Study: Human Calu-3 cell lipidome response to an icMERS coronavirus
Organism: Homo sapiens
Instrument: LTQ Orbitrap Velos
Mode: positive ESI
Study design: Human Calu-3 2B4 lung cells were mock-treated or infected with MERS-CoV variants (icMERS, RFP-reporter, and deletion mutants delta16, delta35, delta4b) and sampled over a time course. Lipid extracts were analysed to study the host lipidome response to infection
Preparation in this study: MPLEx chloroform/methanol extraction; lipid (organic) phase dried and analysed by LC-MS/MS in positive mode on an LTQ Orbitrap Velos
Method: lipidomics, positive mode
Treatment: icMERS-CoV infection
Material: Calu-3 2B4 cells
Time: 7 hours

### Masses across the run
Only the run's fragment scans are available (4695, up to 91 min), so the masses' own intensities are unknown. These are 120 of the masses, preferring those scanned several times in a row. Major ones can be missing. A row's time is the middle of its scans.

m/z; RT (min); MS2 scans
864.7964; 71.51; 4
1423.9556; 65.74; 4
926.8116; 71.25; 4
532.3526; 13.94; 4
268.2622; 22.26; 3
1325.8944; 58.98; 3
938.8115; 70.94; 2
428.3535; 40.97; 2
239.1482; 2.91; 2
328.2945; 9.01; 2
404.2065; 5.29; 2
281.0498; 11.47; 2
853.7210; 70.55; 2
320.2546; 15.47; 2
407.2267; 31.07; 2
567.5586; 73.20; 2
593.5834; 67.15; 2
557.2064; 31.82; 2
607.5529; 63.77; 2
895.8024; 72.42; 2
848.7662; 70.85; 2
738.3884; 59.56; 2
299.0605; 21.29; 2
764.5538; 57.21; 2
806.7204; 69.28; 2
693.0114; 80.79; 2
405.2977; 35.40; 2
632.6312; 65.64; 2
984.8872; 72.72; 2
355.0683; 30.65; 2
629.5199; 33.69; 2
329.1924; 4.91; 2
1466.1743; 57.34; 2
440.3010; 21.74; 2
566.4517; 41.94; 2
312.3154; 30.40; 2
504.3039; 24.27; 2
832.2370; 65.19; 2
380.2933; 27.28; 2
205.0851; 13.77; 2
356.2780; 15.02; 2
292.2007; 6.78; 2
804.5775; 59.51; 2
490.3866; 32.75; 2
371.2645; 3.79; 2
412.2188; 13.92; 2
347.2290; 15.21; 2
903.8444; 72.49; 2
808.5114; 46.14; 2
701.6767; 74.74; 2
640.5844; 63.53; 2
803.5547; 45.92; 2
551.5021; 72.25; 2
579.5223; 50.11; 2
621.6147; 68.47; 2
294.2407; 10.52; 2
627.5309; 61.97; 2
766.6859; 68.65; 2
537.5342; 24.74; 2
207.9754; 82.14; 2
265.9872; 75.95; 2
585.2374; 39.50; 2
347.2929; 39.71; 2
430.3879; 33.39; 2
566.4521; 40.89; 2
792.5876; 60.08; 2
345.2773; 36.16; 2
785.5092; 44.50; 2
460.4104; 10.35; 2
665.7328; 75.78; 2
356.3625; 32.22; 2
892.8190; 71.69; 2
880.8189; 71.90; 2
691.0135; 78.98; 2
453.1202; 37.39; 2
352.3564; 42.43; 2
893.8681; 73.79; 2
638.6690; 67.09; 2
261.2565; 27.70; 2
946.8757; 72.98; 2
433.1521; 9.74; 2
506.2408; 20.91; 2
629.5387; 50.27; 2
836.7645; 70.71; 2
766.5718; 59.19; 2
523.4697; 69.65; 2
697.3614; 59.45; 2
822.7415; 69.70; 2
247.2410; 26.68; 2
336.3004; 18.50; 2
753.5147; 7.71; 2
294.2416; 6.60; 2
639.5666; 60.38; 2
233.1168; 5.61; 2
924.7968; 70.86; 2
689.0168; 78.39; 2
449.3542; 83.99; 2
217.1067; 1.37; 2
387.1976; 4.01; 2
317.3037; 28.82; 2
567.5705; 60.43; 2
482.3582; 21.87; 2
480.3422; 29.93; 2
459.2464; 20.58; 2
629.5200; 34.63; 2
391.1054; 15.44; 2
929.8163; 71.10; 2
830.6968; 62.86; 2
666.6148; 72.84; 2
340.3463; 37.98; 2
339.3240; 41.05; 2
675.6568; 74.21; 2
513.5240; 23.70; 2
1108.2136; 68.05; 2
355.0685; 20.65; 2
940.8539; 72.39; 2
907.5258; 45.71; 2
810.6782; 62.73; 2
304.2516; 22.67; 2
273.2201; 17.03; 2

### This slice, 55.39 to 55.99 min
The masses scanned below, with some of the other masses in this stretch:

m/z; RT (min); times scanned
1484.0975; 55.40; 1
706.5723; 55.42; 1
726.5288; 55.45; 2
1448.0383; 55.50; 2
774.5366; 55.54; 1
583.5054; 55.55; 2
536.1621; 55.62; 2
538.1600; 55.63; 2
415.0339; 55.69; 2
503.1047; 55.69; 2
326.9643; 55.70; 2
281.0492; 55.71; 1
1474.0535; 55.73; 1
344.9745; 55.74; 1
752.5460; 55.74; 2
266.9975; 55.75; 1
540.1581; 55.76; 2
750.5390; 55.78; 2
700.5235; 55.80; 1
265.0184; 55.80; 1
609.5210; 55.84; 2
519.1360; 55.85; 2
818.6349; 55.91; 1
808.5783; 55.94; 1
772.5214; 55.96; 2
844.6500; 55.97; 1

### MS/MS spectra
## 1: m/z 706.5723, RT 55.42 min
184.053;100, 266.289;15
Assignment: Tentative composition C39H81NO7P+. A better scan would help confirm this.

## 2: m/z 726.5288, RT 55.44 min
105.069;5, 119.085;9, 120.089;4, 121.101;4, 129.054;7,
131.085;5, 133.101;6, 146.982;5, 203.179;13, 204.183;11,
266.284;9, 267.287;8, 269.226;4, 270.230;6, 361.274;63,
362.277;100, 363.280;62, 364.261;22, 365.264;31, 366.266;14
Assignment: Fragments with one fitting formula: 133.101 C10H13+, 129.054 C6H9O3+, 119.085 C9H11+.

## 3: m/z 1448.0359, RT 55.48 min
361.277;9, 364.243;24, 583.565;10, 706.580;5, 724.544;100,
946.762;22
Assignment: Tentative composition C82H149N2O14P2+. Another ion of the same compound would help confirm this. Much of the strong signal is not assigned to this ion.

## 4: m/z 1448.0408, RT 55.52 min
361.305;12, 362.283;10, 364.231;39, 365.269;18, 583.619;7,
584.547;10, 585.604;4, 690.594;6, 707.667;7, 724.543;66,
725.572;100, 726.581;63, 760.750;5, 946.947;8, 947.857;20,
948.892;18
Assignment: Tentative composition C82H149N2O14P2+. Another ion of the same compound would help confirm this. Much of the strong signal is not assigned to this ion.

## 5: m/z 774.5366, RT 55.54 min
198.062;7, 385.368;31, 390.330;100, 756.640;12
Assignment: Tentative composition C45H77NO7P+. A better scan would help confirm this.
Assigned peaks: 385.368: C24H49O3+

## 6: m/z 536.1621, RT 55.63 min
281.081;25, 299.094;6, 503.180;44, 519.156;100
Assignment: Likely siloxane background ion. A better scan would help confirm this.

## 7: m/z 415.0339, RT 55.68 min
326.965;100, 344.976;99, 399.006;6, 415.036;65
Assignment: Likely inorganic or metal-containing ion.

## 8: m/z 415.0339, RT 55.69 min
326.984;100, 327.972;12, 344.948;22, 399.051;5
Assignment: Likely inorganic or metal-containing ion.

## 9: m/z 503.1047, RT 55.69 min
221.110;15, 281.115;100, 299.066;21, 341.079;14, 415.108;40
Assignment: Likely siloxane background ion. A better scan would help confirm this.

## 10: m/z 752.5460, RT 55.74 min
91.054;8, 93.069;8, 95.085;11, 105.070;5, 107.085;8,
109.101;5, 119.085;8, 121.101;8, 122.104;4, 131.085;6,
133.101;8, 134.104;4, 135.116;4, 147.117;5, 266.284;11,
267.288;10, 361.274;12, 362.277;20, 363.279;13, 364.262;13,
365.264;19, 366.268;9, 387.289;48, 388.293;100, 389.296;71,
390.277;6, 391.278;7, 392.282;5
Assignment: Fragments with one fitting formula: 133.101 C10H13+, 131.085 C10H11+, 121.101 C9H13+, 119.085 C9H11+, 109.101 C8H13+, 107.085 C8H11+, 105.070 C8H9+, 95.085 C7H11+, 93.069 C7H9+, 91.054 C7H7+.

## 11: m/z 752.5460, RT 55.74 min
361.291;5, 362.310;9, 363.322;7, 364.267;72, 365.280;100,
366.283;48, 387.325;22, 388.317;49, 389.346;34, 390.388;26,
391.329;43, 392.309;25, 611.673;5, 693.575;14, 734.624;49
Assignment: Tentative composition C43H77NO7P+. What was isolated is the M+2 isotope of that ion.

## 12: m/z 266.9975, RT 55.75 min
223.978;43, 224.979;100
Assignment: Likely inorganic or metal-containing ion. A better scan would help confirm this.

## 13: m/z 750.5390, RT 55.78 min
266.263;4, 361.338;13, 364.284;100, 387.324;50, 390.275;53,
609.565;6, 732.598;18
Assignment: Tentative composition C43H77NO7P+. Class: Glycerophospholipids.
Assigned peaks: 390.275: C20H41NO4P+; 387.324: C26H43O2+; 364.284: C22H38NO3+

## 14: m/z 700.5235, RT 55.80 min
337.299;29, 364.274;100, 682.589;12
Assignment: Composition C39H75NO7P+; not identified further. Class: Glycerophospholipids. A better scan would help confirm this.

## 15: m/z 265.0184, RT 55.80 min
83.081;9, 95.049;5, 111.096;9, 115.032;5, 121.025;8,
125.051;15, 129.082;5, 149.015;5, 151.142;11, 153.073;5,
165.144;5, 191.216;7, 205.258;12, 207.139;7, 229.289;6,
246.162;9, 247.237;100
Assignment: Likely inorganic or metal-containing ion. A better scan would help confirm this.

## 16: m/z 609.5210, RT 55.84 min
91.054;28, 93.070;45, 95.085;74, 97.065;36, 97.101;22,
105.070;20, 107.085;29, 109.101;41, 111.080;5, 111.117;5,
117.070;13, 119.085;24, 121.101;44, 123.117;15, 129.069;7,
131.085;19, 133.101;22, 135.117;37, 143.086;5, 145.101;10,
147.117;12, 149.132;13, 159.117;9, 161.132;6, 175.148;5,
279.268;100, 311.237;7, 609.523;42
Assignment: Ranked ion formulas (unconfirmed): C41H69O3+, score 0.88. The first would be C41H68O3 as [M+H]+. Assuming C41H69O3+: fragments: 311.237 C22H31O+, 279.268 C19H35O+, 175.148 C13H19+, 161.132 C12H17+, 159.117 C12H15+, 149.132 C11H17+, 147.117 C11H15+, 145.101 C11H13+, 143.086 C11H11+, 135.117 C10H15+, 133.101 C10H13+, 131.085 C10H11+, 129.069 C10H9+, 123.117 C9H15+, 121.101 C9H13+, 119.085 C9H11+, 117.070 C9H9+, 111.117 C8H15+, 111.080 C7H11O+, 109.101 C8H13+, 107.085 C8H11+, 105.070 C8H9+, 97.101 C7H13+, 97.065 C6H9O+, 95.085 C7H11+, 93.070 C7H9+, 91.054 C7H7+.

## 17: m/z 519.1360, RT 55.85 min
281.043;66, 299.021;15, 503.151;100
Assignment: Likely siloxane background ion. A better scan would help confirm this.

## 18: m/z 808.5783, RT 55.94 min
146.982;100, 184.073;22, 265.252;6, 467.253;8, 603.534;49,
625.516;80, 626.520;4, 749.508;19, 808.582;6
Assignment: A weak lead: PC 36:2, C44H84NO8P, [M+Na]+. A better scan would help confirm this.
Assigned peaks: 808.582: precursor; 749.508: C41H75NaO8P+; 467.253: C23H41NaO6P+; 265.252: C18H33O+; 146.982: C2H5NaO4P+

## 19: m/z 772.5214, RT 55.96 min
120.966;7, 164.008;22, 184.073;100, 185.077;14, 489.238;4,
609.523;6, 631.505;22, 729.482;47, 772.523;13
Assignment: Tentative composition C43H76NNaO7P+. Class: Glycerophospholipids.
Assigned peaks: 772.523: precursor; 729.482: C41H71NaO7P+; 631.505: C41H68NaO3+; 489.238: C25H39NaO6P+; 164.008: C2H8NNaO4P+

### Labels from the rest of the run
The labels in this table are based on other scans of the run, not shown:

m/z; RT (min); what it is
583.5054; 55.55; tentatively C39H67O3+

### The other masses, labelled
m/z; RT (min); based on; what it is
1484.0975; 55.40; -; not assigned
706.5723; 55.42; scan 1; tentatively C39H81NO7P+
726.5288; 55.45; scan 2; not assigned
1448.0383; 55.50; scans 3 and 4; tentatively C82H149N2O14P2+ (the spectrum may be mixed)
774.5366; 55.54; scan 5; tentatively C45H77NO7P+
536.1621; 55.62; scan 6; probably a siloxane background ion
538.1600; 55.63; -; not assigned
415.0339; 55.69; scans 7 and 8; probably an inorganic or metal-containing ion
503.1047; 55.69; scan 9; probably a siloxane background ion
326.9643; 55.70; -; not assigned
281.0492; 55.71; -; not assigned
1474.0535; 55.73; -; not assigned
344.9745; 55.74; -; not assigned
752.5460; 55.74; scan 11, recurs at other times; perhaps an isotope peak of C43H77NO7P+ (perhaps background, or a peak's tail)
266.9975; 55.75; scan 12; probably an inorganic or metal-containing ion
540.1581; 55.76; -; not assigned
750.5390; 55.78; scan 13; tentatively C43H77NO7P+
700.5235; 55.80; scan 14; probably C39H75NO7P+
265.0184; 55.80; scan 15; probably an inorganic or metal-containing ion
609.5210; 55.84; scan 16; not assigned
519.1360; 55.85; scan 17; probably a siloxane background ion
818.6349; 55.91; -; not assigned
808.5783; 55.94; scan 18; tentatively PC 36:2, C44H84NO8P [M+Na]+
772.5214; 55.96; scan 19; tentatively C43H76NNaO7P+
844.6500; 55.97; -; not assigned